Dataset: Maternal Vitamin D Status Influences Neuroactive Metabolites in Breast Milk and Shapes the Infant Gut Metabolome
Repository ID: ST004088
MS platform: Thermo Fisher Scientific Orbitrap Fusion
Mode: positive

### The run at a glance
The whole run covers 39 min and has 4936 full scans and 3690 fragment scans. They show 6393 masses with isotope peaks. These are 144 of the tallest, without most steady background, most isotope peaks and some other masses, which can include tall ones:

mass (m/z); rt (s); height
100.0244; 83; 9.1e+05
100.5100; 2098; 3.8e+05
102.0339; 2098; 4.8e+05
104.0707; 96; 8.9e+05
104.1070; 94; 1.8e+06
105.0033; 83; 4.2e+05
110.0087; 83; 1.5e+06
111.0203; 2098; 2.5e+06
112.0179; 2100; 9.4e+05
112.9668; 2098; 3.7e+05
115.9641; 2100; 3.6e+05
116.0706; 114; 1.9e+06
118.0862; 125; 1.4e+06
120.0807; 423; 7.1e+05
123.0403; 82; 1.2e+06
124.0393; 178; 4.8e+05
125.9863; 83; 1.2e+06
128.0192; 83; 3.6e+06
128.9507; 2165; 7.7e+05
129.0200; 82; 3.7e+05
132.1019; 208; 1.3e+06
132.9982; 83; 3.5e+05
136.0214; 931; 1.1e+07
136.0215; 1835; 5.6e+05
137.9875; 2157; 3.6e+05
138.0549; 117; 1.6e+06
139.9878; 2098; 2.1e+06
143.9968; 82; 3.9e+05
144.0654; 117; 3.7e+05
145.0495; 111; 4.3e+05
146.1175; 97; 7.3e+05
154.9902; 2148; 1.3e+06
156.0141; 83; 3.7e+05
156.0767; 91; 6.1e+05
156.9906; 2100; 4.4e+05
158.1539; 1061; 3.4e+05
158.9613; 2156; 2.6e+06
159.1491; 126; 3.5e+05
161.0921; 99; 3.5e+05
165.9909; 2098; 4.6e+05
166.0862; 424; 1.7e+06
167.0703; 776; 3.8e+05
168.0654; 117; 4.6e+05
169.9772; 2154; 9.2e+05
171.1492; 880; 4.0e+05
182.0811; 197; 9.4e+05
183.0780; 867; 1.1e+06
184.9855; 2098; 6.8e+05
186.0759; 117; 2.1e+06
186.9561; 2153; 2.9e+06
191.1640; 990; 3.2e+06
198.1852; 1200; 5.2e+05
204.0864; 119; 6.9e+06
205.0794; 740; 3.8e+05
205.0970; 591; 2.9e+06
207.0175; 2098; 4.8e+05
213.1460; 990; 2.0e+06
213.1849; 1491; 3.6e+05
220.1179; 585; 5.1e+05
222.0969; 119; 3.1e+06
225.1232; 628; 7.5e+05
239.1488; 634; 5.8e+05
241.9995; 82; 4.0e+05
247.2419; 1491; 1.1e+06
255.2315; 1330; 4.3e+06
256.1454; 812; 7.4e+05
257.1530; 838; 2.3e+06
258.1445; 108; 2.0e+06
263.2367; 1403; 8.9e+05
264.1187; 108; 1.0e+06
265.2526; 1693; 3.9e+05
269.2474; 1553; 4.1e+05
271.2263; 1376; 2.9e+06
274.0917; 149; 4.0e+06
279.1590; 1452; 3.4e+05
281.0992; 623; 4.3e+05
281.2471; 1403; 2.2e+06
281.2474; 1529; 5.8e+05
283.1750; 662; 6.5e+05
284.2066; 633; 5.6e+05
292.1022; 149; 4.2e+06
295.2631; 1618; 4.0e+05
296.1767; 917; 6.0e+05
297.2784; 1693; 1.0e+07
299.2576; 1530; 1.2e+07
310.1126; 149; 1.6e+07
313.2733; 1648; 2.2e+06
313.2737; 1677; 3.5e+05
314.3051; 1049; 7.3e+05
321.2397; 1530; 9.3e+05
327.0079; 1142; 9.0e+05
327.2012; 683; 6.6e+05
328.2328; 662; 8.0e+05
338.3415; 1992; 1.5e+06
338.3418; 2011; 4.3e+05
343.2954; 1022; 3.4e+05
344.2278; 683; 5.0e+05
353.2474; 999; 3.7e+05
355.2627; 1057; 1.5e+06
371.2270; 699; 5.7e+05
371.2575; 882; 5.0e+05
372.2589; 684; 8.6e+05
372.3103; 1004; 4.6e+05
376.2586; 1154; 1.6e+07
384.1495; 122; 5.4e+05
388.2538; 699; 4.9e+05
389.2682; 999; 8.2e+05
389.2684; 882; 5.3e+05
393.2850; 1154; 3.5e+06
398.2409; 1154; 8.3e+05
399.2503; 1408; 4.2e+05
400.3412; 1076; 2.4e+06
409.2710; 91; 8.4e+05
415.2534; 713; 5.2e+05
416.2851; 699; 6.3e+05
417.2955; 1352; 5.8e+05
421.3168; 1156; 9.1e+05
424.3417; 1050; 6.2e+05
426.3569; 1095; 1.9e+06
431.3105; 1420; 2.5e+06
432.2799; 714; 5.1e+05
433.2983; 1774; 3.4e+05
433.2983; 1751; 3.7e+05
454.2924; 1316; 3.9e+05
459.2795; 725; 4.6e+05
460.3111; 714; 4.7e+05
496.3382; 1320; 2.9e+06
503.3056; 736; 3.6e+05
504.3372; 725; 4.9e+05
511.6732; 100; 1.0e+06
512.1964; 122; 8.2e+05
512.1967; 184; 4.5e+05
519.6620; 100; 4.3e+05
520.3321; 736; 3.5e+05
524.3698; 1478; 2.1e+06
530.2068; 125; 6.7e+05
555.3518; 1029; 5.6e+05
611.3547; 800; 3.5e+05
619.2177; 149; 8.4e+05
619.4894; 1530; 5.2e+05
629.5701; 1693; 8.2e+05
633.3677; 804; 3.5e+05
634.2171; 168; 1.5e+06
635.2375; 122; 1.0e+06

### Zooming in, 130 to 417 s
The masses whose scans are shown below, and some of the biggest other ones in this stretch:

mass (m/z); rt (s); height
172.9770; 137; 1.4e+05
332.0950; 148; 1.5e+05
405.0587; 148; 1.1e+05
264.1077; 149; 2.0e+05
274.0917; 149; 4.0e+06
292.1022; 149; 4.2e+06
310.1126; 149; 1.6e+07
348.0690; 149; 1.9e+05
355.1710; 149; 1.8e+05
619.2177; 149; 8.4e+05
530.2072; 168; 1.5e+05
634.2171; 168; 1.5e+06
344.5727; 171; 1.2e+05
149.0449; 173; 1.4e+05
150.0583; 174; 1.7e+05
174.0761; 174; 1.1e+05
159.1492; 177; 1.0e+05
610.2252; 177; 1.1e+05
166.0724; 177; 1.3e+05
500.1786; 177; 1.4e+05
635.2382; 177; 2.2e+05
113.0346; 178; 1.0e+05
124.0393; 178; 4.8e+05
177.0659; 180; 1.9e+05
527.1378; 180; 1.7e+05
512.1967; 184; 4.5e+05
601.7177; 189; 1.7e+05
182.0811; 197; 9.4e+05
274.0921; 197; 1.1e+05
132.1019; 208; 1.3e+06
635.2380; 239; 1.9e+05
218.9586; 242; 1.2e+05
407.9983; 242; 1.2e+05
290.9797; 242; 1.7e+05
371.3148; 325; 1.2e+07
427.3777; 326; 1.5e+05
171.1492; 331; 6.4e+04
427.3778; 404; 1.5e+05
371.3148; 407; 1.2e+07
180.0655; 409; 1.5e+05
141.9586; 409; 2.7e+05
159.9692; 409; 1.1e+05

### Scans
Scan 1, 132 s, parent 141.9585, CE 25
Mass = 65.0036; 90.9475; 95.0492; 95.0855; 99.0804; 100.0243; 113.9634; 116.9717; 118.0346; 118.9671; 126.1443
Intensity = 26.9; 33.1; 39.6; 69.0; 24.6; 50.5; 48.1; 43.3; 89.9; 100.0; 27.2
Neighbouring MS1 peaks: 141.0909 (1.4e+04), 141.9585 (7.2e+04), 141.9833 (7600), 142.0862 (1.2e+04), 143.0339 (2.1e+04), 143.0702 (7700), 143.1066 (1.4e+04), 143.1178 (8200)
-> Reads as inorganic or metal-containing ion. A better scan would help confirm this.

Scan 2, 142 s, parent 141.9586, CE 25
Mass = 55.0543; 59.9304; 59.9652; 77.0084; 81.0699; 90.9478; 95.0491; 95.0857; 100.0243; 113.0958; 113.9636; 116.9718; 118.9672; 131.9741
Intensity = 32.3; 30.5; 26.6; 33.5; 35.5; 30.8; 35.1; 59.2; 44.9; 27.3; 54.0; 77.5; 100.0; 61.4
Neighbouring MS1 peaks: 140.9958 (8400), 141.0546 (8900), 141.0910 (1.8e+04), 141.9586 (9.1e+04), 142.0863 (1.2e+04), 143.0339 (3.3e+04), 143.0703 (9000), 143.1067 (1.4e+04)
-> Reads as inorganic or metal-containing ion.

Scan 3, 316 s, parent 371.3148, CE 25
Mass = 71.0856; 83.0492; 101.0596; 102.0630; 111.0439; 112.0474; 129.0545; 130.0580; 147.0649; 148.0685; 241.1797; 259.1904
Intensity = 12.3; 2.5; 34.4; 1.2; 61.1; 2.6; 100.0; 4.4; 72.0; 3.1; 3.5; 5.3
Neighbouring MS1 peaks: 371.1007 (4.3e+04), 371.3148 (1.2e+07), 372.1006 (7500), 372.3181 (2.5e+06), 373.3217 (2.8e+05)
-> Putatively Di(2-ethylhexyl) adipate (C22H42O4, [M+H]+): CCCCC(CC)COC(=O)CCCCC(=O)OCC(CC)CCCC. Class: Fatty Acyls.
Assigned peaks: m/z 71.0856 C5H11+ | m/z 83.0492 C5H7O+ | m/z 101.0596 C5H9O2+ | m/z 111.0439 C6H7O2+ | m/z 129.0545 C6H9O3+ | m/z 147.0649 C6H11O4+ | m/z 241.1797 C14H25O3+ | m/z 259.1904 C14H27O4+

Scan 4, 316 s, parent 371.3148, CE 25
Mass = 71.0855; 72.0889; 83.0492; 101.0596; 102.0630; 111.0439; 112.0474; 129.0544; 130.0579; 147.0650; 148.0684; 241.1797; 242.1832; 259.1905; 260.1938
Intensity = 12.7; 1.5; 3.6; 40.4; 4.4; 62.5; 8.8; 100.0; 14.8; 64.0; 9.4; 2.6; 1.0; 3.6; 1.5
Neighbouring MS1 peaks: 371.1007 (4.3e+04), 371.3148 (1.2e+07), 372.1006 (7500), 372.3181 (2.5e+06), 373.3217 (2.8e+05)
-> Putatively Di(2-ethylhexyl) adipate (C22H42O4, [M+H]+): CCCCC(CC)COC(=O)CCCCC(=O)OCC(CC)CCCC. Class: Fatty Acyls.
Assigned peaks: m/z 71.0855 C5H11+ | m/z 83.0492 C5H7O+ | m/z 101.0596 C5H9O2+ | m/z 111.0439 C6H7O2+ | m/z 129.0544 C6H9O3+ | m/z 147.0650 C6H11O4+ | m/z 241.1797 C14H25O3+ | m/z 259.1905 C14H27O4+

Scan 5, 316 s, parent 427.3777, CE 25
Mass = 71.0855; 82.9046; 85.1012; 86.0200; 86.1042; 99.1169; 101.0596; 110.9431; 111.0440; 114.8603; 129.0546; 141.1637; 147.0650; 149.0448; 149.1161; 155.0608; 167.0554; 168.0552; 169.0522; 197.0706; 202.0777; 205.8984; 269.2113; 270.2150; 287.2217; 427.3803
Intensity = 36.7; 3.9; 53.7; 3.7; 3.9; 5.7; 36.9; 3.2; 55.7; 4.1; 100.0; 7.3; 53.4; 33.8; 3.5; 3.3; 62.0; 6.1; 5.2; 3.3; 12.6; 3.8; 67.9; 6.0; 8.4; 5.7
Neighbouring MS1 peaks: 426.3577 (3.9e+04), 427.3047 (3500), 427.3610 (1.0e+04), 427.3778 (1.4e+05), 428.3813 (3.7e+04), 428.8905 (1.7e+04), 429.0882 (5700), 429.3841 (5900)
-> Likely formula C26H50O4 ([M+H]+, ion C26H51O4+). Class: Fatty Acyls.
Candidates for C26H50O4 [M+H]+, with the chance of each: bis(8-methylnonyl) hexanedioate, CC(C)CCCCCCCOC(=O)CCCCC(=O)OCCCCCCCC(C)C, p=0.21 | didecyl hexanedioate, CCCCCCCCCCOC(=O)CCCCC(=O)OCCCCCCCCCC, p=0.05 | CC(C)CCCC(C)CCOC(=O)CCCCC(=O)OCCC(C)CCCC(C)C (in silico), p=0.04 | bis(5-methyl-2-propan-2-ylhexyl) hexanedioate, CC(C)CCC(COC(=O)CCCCC(=O)OCC(CCC(C)C)C(C)C)C(C)C, p=0.04 | bis(2-ethyloctyl) hexanedioate, CCCCCCC(CC)COC(=O)CCCCC(=O)OCC(CC)CCCCCC, p=0.04 | not listed, p=0.62
Assigned peaks: m/z 71.0855 C5H11+ | m/z 85.1012 C6H13+ | m/z 99.1169 C7H15+ | m/z 101.0596 C5H9O2+ | m/z 111.0440 C6H7O2+ | m/z 129.0546 C6H9O3+ | m/z 141.1637 C10H21+ | m/z 147.0650 C6H11O4+ | m/z 269.2113 C16H29O3+ | m/z 287.2217 C16H31O4+ | m/z 427.3803 C26H51O4+ precursor

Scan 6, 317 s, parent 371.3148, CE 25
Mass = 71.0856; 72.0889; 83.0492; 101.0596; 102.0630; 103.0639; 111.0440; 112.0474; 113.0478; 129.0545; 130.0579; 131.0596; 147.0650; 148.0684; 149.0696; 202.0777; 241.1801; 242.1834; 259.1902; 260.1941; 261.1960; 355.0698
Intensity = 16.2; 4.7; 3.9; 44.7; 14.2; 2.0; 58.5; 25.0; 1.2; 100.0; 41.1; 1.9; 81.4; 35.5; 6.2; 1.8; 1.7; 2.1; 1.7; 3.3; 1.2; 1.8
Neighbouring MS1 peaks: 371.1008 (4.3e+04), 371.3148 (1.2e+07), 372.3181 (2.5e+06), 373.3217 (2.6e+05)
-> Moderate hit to Di(2-ethylhexyl) adipate, C(CCC)C(CC)COC(=O)CCCCC(=O)OCC(CC)CCCC; C22H42O4 as [M+H]+. The formula is firmer than the structure. Class: Lipids and lipid-like molecules > Fatty Acyls.
Assigned peaks: m/z 71.0856 C5H11+ | m/z 83.0492 C5H7O+ | m/z 101.0596 C5H9O2+ | m/z 111.0440 C6H7O2+ | m/z 129.0545 C6H9O3+ | m/z 147.0650 C6H11O4+ | m/z 241.1801 C14H25O3+ | m/z 259.1902 C14H27O4+

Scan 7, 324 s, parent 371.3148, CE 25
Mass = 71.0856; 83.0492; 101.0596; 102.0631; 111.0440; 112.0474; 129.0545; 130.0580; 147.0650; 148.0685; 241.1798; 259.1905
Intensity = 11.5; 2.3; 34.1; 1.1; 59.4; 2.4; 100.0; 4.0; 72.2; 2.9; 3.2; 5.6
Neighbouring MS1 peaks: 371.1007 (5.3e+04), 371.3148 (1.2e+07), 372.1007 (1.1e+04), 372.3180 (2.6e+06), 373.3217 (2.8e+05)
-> Di(2-ethylhexyl) adipate, C22H42O4, [M+H]+, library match (level 2). SMILES CCCCC(CC)COC(=O)CCCCC(=O)OCC(CC)CCCC. (Lipids and lipid-like molecules / Fatty Acyls).
Assigned peaks: m/z 71.0856 C5H11+ | m/z 83.0492 C5H7O+ | m/z 101.0596 C5H9O2+ | m/z 111.0440 C6H7O2+ | m/z 129.0545 C6H9O3+ | m/z 147.0650 C6H11O4+ | m/z 241.1798 C14H25O3+ | m/z 259.1905 C14H27O4+

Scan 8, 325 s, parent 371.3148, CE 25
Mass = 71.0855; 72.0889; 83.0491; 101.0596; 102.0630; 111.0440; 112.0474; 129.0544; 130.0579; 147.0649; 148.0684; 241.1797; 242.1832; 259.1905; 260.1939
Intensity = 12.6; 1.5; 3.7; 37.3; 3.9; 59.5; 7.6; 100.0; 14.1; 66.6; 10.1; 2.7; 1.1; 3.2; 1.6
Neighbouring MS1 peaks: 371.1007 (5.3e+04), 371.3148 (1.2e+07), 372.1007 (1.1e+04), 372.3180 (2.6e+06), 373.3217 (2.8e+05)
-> C22H42O4, seen as [M+H]+. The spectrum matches Di(2-ethylhexyl) adipate, CCCCC(CC)COC(=O)CCCCC(=O)OCC(CC)CCCC (MSI level 2). Belongs to Fatty Acyls.
Assigned peaks: m/z 71.0855 C5H11+ | m/z 83.0491 C5H7O+ | m/z 101.0596 C5H9O2+ | m/z 111.0440 C6H7O2+ | m/z 129.0544 C6H9O3+ | m/z 147.0649 C6H11O4+ | m/z 241.1797 C14H25O3+ | m/z 259.1905 C14H27O4+

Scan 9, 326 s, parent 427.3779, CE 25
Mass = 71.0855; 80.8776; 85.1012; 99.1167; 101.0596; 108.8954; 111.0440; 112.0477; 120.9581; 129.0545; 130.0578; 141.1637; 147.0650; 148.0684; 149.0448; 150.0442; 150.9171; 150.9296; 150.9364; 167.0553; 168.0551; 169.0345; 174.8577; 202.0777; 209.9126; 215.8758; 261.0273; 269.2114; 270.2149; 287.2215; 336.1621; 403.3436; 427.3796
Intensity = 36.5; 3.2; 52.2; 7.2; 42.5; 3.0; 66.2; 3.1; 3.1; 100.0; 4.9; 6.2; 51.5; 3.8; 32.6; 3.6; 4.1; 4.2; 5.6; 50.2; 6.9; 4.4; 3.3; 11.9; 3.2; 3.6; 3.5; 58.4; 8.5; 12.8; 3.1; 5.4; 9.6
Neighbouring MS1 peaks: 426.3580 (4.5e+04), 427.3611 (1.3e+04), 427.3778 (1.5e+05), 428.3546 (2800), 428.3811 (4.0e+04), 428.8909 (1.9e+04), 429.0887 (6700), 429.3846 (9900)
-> Likely formula C26H50O4 ([M+H]+, ion C26H51O4+). Class: Fatty Acyls.
Candidates for C26H50O4 [M+H]+, with the chance of each: bis(8-methylnonyl) hexanedioate, CC(C)CCCCCCCOC(=O)CCCCC(=O)OCCCCCCCC(C)C, p=0.21 | didecyl hexanedioate, CCCCCCCCCCOC(=O)CCCCC(=O)OCCCCCCCCCC, p=0.05 | CC(C)CCCC(C)CCOC(=O)CCCCC(=O)OCCC(C)CCCC(C)C (in silico), p=0.04 | bis(5-methyl-2-propan-2-ylhexyl) hexanedioate, CC(C)CCC(COC(=O)CCCCC(=O)OCC(CCC(C)C)C(C)C)C(C)C, p=0.04 | bis(2-ethyloctyl) hexanedioate, CCCCCCC(CC)COC(=O)CCCCC(=O)OCC(CC)CCCCCC, p=0.04 | not listed, p=0.62
Assigned peaks: m/z 71.0855 C5H11+ | m/z 85.1012 C6H13+ | m/z 99.1167 C7H15+ | m/z 101.0596 C5H9O2+ | m/z 111.0440 C6H7O2+ | m/z 129.0545 C6H9O3+ | m/z 141.1637 C10H21+ | m/z 147.0650 C6H11O4+ | m/z 269.2114 C16H29O3+ | m/z 287.2215 C16H31O4+ | m/z 427.3796 C26H51O4+ precursor

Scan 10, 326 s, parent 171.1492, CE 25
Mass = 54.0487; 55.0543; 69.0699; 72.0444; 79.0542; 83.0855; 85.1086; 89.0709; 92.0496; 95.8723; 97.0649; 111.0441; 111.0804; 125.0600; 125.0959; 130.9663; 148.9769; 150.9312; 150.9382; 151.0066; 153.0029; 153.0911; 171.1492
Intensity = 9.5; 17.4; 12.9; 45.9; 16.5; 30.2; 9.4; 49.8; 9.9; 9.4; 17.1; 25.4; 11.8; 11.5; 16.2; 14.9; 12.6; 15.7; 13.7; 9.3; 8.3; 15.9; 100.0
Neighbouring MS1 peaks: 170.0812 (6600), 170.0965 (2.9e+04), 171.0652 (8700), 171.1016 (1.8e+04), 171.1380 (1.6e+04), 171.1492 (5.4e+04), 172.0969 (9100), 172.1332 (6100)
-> The ion is C9H19N2O+.
Assigned peaks: m/z 55.0543 C4H7+ | m/z 69.0699 C5H9+ | m/z 72.0444 C3H6NO+ (loss of C6H13N) | m/z 79.0542 C6H7+ | m/z 83.0855 C6H11+ (loss of C3H8N2O) | m/z 89.0709 C3H9N2O+ (loss of C6H10) | m/z 92.0496 C6H6N+ | m/z 97.0649 C6H9O+ (loss of C3H10N2) | m/z 111.0804 C7H11O+ (loss of C2H8N2) | m/z 125.0959 C8H13O+ (loss of CH6N2) | m/z 171.1492 C9H19N2O+ precursor

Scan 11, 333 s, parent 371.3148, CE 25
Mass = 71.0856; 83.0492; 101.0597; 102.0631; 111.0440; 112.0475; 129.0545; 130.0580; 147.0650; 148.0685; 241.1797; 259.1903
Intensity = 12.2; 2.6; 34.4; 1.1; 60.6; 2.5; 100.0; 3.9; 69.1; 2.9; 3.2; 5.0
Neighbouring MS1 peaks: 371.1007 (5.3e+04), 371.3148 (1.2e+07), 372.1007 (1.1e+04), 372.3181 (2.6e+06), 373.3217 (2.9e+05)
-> [M+H]+, C22H42O4, CCCCC(CC)COC(=O)CCCCC(=O)OCC(CC)CCCC, Di(2-ethylhexyl) adipate [level 2]. Class: Lipids and lipid-like molecules > Fatty Acyls.
Assigned peaks: m/z 71.0856 C5H11+ | m/z 83.0492 C5H7O+ | m/z 101.0597 C5H9O2+ | m/z 111.0440 C6H7O2+ | m/z 129.0545 C6H9O3+ | m/z 147.0650 C6H11O4+ | m/z 241.1797 C14H25O3+ | m/z 259.1903 C14H27O4+

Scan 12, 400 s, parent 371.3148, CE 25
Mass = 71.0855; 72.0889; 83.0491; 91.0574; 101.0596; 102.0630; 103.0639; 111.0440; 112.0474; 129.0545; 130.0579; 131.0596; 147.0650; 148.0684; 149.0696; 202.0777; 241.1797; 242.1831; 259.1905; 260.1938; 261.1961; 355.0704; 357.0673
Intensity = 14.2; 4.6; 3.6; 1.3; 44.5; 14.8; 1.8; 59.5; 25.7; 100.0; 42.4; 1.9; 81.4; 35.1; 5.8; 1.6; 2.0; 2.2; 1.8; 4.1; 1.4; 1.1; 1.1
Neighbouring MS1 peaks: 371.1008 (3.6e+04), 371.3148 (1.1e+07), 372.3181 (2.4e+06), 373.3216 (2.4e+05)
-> Tentative: Di(2-ethylhexyl) adipate (C22H42O4, [M+H]+), CCCCC(CC)COC(=O)CCCCC(=O)OCC(CC)CCCC, or a close isomer. (Lipids and lipid-like molecules > Fatty Acyls).
Assigned peaks: m/z 71.0855 C5H11+ | m/z 83.0491 C5H7O+ | m/z 101.0596 C5H9O2+ | m/z 111.0440 C6H7O2+ | m/z 129.0545 C6H9O3+ | m/z 147.0650 C6H11O4+ | m/z 241.1797 C14H25O3+ | m/z 259.1905 C14H27O4+

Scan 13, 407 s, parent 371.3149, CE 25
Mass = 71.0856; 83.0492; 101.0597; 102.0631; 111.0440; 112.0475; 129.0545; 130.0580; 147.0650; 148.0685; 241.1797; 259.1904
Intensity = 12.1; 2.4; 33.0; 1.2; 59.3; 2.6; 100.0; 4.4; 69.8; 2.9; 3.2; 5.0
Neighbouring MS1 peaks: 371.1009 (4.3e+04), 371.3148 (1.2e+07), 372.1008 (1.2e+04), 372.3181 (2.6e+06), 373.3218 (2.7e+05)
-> C22H42O4, seen as [M+H]+. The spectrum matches Di(2-ethylhexyl) adipate, CCCCC(CC)COC(=O)CCCCC(=O)OCC(CC)CCCC (MSI level 2). Compound class: Fatty Acyls.
Assigned peaks: m/z 71.0856 C5H11+ | m/z 83.0492 C5H7O+ | m/z 101.0597 C5H9O2+ | m/z 111.0440 C6H7O2+ | m/z 129.0545 C6H9O3+ | m/z 147.0650 C6H11O4+ | m/z 241.1797 C14H25O3+ | m/z 259.1904 C14H27O4+

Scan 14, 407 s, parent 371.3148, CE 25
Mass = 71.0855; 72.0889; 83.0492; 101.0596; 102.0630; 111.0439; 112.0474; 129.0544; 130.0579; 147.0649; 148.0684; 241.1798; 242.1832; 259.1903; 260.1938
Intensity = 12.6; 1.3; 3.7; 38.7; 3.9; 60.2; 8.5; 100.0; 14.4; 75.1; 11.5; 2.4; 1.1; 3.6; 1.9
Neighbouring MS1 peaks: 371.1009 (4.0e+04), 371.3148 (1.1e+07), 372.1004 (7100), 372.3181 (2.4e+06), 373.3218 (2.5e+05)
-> Neutral formula C22H42O4 ([M+H]+); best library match Di(2-ethylhexyl) adipate, SMILES CCCCC(CC)COC(=O)CCCCC(=O)OCC(CC)CCCC. (Lipids and lipid-like molecules / Fatty Acyls).
Assigned peaks: m/z 71.0855 C5H11+ | m/z 83.0492 C5H7O+ | m/z 101.0596 C5H9O2+ | m/z 111.0439 C6H7O2+ | m/z 129.0544 C6H9O3+ | m/z 147.0649 C6H11O4+ | m/z 241.1798 C14H25O3+ | m/z 259.1903 C14H27O4+

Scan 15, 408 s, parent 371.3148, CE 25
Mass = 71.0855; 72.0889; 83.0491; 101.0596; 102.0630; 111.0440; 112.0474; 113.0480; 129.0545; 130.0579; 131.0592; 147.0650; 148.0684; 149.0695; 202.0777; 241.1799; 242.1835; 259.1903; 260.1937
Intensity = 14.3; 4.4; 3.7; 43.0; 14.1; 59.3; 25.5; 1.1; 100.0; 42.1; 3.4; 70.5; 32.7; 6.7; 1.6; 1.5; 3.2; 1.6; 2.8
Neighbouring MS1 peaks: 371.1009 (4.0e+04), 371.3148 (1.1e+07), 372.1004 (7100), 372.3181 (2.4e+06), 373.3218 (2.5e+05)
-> [M+H]+ of C22H42O4. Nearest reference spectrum Di(2-ethylhexyl) adipate, CCCCC(CC)COC(=O)CCCCC(=O)OCC(CC)CCCC; the fit is partial, so an isomer is as likely. (Fatty Acyls).
Assigned peaks: m/z 71.0855 C5H11+ | m/z 83.0491 C5H7O+ | m/z 101.0596 C5H9O2+ | m/z 111.0440 C6H7O2+ | m/z 129.0545 C6H9O3+ | m/z 147.0650 C6H11O4+ | m/z 241.1799 C14H25O3+ | m/z 259.1903 C14H27O4+

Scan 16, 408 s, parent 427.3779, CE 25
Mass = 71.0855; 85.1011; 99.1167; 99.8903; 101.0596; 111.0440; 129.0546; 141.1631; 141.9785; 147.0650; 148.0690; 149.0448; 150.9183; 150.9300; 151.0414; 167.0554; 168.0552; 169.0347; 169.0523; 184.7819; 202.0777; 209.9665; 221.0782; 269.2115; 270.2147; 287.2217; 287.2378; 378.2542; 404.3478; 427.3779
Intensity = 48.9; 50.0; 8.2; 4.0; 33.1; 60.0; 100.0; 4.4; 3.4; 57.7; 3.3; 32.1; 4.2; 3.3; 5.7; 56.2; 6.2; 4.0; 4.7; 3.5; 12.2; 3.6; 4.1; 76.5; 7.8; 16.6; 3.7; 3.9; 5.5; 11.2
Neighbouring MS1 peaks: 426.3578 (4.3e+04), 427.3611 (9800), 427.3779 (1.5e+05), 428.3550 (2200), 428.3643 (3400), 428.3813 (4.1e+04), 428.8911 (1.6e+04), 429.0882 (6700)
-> Likely formula C26H50O4 ([M+H]+, ion C26H51O4+). Class: Fatty Acyls.
Candidates for C26H50O4 [M+H]+, with the chance of each: bis(8-methylnonyl) hexanedioate, CC(C)CCCCCCCOC(=O)CCCCC(=O)OCCCCCCCC(C)C, p=0.21 | didecyl hexanedioate, CCCCCCCCCCOC(=O)CCCCC(=O)OCCCCCCCCCC, p=0.05 | CC(C)CCCC(C)CCOC(=O)CCCCC(=O)OCCC(C)CCCC(C)C (in silico), p=0.04 | bis(5-methyl-2-propan-2-ylhexyl) hexanedioate, CC(C)CCC(COC(=O)CCCCC(=O)OCC(CCC(C)C)C(C)C)C(C)C, p=0.04 | bis(2-ethyloctyl) hexanedioate, CCCCCCC(CC)COC(=O)CCCCC(=O)OCC(CC)CCCCCC, p=0.04 | not listed, p=0.62
Assigned peaks: m/z 71.0855 C5H11+ | m/z 85.1011 C6H13+ | m/z 99.1167 C7H15+ | m/z 101.0596 C5H9O2+ | m/z 111.0440 C6H7O2+ | m/z 129.0546 C6H9O3+ | m/z 141.1631 C10H21+ | m/z 147.0650 C6H11O4+ | m/z 269.2115 C16H29O3+ | m/z 287.2217 C16H31O4+ | m/z 427.3779 C26H51O4+ precursor

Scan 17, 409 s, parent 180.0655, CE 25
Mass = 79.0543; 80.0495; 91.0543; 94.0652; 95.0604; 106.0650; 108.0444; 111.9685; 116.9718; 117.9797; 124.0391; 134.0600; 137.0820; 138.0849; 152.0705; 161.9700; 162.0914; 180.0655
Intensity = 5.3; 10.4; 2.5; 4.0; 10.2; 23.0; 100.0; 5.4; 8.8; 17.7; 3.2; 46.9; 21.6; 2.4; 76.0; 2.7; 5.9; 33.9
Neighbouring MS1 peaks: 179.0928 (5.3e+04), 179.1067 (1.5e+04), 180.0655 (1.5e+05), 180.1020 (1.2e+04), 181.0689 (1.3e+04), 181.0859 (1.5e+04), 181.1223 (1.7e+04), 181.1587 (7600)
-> The ion is C9H10NO3+.
Candidates, with the chance of each: 2-[2-formyl-5-(hydroxymethyl)pyrrol-1-yl]propanoic acid, CC(C(=O)O)n1c(C=O)ccc1CO as [M+H-H2O]+ (in silico), p=0.13 | CC1C(=O)OCc2ccc(C=O)n21 as [M+H]+, p=0.11 | not listed, p=0.76
Assigned peaks: m/z 79.0543 C6H7+ | m/z 80.0495 C5H6N+ | m/z 106.0650 C7H8N+ (loss of C2H2O3) | m/z 108.0444 C6H6NO+ (loss of C3H4O2) | m/z 134.0600 C8H8NO+ (loss of CH2O2) | m/z 152.0705 C8H10NO2+ (loss of CO) | m/z 180.0655 C9H10NO3+ precursor

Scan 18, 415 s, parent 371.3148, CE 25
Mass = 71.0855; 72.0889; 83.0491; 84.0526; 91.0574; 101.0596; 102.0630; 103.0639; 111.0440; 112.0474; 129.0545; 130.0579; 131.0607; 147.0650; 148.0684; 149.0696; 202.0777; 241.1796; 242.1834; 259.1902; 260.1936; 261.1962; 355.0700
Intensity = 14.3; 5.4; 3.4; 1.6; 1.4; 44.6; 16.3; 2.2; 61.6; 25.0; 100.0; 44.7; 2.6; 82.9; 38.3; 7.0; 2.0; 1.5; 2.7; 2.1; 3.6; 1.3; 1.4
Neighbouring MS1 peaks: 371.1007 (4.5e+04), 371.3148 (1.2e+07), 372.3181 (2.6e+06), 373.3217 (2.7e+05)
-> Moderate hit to Di(2-ethylhexyl) adipate, C(C)CCC(CC)COC(=O)CCCCC(=O)OCC(CC)CCCC; C22H42O4 as [M+H]+. The formula is firmer than the structure. (Lipids and lipid-like molecules / Fatty Acyls).
Assigned peaks: m/z 71.0855 C5H11+ | m/z 83.0491 C5H7O+ | m/z 101.0596 C5H9O2+ | m/z 111.0440 C6H7O2+ | m/z 129.0545 C6H9O3+ | m/z 147.0650 C6H11O4+ | m/z 241.1796 C14H25O3+ | m/z 259.1902 C14H27O4+

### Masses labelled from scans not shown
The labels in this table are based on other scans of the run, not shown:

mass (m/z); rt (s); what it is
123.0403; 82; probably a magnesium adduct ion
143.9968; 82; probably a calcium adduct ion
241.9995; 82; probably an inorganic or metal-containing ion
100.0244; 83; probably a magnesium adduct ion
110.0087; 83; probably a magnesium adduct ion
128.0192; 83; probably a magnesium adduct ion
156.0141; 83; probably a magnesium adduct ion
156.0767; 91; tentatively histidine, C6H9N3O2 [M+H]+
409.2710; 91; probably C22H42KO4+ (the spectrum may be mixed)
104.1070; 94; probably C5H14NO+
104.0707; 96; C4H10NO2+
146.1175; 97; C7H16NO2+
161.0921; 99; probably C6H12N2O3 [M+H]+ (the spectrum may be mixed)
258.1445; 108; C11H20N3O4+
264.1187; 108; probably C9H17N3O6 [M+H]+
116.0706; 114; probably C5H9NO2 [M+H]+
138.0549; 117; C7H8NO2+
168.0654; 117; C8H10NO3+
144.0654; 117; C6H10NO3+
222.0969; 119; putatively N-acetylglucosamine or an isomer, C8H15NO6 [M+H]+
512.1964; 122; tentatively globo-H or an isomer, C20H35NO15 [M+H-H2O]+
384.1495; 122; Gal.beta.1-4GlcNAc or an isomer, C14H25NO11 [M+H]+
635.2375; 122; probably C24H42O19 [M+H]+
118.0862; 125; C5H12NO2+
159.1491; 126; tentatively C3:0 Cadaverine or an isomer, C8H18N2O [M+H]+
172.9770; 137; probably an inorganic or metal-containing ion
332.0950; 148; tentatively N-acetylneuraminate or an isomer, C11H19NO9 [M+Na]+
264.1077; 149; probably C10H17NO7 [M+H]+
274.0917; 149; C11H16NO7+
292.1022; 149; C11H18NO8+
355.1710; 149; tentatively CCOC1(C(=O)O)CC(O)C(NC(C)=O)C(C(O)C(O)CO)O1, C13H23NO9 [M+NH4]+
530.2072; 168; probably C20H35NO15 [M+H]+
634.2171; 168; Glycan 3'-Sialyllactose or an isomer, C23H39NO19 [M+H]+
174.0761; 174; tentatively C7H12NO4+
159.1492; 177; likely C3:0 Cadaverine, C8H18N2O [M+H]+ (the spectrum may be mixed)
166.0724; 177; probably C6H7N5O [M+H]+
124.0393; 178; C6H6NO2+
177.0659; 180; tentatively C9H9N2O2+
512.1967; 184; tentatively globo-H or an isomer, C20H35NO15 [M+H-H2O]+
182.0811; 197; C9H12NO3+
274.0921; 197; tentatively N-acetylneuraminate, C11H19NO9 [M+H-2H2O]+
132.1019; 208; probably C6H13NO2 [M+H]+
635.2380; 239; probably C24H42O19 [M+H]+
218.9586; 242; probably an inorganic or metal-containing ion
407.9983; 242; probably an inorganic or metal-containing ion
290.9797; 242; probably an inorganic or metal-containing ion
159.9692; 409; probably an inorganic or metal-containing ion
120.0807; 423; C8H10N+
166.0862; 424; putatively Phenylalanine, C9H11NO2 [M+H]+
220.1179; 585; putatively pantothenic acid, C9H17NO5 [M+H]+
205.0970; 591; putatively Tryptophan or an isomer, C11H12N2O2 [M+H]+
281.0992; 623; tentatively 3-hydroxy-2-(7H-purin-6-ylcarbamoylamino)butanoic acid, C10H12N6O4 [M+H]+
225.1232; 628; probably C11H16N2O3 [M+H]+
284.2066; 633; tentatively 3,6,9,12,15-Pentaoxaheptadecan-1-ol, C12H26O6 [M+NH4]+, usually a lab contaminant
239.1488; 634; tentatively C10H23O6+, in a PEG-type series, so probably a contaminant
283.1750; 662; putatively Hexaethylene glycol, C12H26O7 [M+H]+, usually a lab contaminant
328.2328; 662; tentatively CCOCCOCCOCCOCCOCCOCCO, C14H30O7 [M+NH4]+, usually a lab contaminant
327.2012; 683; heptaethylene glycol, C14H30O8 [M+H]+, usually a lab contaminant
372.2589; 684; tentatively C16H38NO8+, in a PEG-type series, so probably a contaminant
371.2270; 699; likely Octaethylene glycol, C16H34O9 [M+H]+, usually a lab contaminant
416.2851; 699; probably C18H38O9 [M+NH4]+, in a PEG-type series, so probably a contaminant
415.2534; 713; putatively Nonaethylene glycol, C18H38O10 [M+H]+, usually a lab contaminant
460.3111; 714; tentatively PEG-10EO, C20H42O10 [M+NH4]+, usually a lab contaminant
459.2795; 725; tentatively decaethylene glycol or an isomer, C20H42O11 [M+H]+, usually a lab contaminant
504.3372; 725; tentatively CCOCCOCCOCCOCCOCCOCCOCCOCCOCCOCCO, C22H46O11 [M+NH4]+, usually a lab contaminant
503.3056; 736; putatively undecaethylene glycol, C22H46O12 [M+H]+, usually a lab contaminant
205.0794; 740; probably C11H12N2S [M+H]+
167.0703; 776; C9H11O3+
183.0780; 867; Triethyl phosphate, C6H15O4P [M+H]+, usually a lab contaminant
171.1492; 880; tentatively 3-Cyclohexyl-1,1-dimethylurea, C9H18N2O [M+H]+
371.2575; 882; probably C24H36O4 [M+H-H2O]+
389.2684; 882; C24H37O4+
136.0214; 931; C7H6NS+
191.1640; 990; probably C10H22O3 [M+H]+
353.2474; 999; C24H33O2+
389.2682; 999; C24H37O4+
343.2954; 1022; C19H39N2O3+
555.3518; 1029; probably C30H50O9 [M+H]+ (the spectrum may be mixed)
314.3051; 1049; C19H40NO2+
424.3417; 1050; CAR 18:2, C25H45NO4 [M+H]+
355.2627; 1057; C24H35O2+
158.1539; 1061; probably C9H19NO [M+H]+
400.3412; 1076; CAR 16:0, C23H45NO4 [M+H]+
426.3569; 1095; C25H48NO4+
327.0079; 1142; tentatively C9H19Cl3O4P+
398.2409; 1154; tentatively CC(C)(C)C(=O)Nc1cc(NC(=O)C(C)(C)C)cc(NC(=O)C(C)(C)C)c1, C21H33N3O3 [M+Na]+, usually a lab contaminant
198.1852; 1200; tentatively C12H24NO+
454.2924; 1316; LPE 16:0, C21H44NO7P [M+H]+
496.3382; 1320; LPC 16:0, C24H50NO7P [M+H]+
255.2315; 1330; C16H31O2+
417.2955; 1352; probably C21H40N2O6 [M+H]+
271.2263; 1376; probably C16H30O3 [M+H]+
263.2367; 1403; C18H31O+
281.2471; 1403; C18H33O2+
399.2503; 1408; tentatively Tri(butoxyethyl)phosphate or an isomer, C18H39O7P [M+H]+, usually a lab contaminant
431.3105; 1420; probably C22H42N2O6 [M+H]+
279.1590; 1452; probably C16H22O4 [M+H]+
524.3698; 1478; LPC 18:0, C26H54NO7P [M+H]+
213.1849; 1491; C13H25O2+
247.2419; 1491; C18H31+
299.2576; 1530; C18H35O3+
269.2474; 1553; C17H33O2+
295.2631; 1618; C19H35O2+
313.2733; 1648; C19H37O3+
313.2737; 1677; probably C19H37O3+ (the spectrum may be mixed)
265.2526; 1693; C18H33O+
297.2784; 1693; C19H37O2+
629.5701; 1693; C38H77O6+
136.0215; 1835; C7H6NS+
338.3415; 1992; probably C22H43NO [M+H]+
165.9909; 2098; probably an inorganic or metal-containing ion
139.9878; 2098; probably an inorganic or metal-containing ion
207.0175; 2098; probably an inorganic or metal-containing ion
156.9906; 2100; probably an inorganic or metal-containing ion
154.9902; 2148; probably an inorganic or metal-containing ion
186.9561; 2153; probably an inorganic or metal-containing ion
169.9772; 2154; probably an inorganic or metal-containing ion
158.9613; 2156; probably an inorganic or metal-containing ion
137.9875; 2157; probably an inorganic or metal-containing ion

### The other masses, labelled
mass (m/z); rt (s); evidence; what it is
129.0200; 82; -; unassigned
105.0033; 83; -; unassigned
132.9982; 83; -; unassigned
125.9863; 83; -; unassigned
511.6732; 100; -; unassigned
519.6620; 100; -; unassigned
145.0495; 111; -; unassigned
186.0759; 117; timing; probably [M+H-2H2O]+ of the molecule that gives 222.0969 (putatively N-acetylglucosamine or an isomer)
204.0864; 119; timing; probably [M+H-H2O]+ of the molecule that gives 222.0969 (putatively N-acetylglucosamine or an isomer)
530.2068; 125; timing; probably [M+H]+ of the molecule that gives 512.1964 (tentatively globo-H or an isomer)
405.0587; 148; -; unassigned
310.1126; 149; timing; probably [M+H]+ of the molecule that gives 332.0950 (tentatively N-acetylneuraminate or an isomer)
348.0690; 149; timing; probably [M+K]+ of the molecule that gives 332.0950 (tentatively N-acetylneuraminate or an isomer)
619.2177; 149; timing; probably [2M+H]+ of the molecule that gives 332.0950 (tentatively N-acetylneuraminate or an isomer)
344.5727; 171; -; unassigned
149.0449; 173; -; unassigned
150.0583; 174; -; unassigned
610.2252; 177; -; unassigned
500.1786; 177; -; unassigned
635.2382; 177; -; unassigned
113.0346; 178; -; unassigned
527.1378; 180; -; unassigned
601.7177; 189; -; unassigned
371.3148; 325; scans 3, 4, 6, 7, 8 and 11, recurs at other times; putatively Di(2-ethylhexyl) adipate, C22H42O4 [M+H]+, usually a lab contaminant (perhaps background, or a peak's tail)
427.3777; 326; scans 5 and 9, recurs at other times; probably C26H50O4 [M+H]+ (perhaps background, or a peak's tail)
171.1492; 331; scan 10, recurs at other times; C9H19N2O+ (perhaps background, or a peak's tail)
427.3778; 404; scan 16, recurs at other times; probably C26H50O4 [M+H]+ (perhaps background, or a peak's tail)
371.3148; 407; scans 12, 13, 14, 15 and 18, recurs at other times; putatively Di(2-ethylhexyl) adipate, C22H42O4 [M+H]+, usually a lab contaminant (perhaps background, or a peak's tail)
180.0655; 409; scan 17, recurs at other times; C9H10NO3+ (perhaps background, or a peak's tail)
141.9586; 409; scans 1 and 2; probably an inorganic or metal-containing ion
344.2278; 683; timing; probably [M+NH4]+ of the molecule that gives 327.2012 (heptaethylene glycol), usually a lab contaminant
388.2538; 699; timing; probably [M+NH4]+ of the molecule that gives 371.2270 (likely Octaethylene glycol), usually a lab contaminant
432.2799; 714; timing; probably [M+NH4]+ of the molecule that gives 415.2534 (putatively Nonaethylene glycol), usually a lab contaminant
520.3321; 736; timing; probably [M+NH4]+ of the molecule that gives 503.3056 (putatively undecaethylene glycol), usually a lab contaminant
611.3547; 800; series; probably an ethoxylated polymer, in a series with steps of C2H4O
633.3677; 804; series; probably an ethoxylated polymer, in a series with steps of C2H4O
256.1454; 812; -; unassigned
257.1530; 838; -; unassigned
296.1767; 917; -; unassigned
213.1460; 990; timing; probably [M+Na]+ of the molecule that gives 191.1640 (C10H22O3)
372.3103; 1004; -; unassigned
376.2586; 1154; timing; probably [M+H]+ of the molecule that gives 398.2409 (C21H33N3O3), usually a lab contaminant
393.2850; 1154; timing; probably [M+NH4]+ of the molecule that gives 398.2409 (C21H33N3O3), usually a lab contaminant
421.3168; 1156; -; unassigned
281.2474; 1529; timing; probably [M+H-H2O]+ of the molecule that gives 299.2576 (C18H34O3)
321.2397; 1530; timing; probably [M+Na]+ of the molecule that gives 299.2576 (C18H34O3)
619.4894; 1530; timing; probably [2M+Na]+ of the molecule that gives 299.2576 (C18H34O3)
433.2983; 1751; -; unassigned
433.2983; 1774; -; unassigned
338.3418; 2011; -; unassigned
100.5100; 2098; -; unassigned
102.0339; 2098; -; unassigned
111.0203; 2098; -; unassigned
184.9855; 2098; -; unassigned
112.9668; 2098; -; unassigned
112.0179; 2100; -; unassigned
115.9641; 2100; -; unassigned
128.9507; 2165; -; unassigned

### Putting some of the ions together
- At 119 s, 3 masses probably come from one molecule, putatively N-acetylglucosamine or an isomer (C8H15NO6): 222.0969 [M+H]+, 204.0864 [M+H-H2O]+ and 186.0759 [M+H-2H2O]+.
- At 122 s, 2 masses probably come from one molecule, tentatively globo-H or an isomer (C20H35NO15): 512.1964 [M+H-H2O]+ and 530.2068 [M+H]+.
- At 148 s, 4 masses probably come from one molecule, tentatively N-acetylneuraminate or an isomer (C11H19NO9): 332.0950 [M+Na]+, 310.1126 [M+H]+, 348.0690 [M+K]+ and 619.2177 [2M+H]+.
- At 683 s, 2 masses probably come from one molecule, heptaethylene glycol (C14H30O8), usually a lab contaminant: 327.2012 [M+H]+ and 344.2278 [M+NH4]+.
- At 699 s, 2 masses probably come from one molecule, likely Octaethylene glycol (C16H34O9), usually a lab contaminant: 371.2270 [M+H]+ and 388.2538 [M+NH4]+.
- At 713 s, 2 masses probably come from one molecule, putatively Nonaethylene glycol (C18H38O10), usually a lab contaminant: 415.2534 [M+H]+ and 432.2799 [M+NH4]+.
- At 736 s, 2 masses probably come from one molecule, putatively undecaethylene glycol (C22H46O12), usually a lab contaminant: 503.3056 [M+H]+ and 520.3321 [M+NH4]+.
- At 990 s, 2 masses probably come from one molecule, C10H22O3: 191.1640 [M+H]+ and 213.1460 [M+Na]+.
- At 1154 s, 3 masses probably come from one molecule, tentatively CC(C)(C)C(=O)Nc1cc(NC(=O)C(C)(C)C)cc(NC(=O)C(C)(C)C)c1 (C21H33N3O3), usually a lab contaminant: 398.2409 [M+Na]+, 376.2586 [M+H]+ and 393.2850 [M+NH4]+.
- At 1530 s, 4 masses probably come from one molecule, C18H34O3: 299.2576 [M+H]+, 321.2397 [M+Na]+, 281.2474 [M+H-H2O]+ and 619.4894 [2M+Na]+.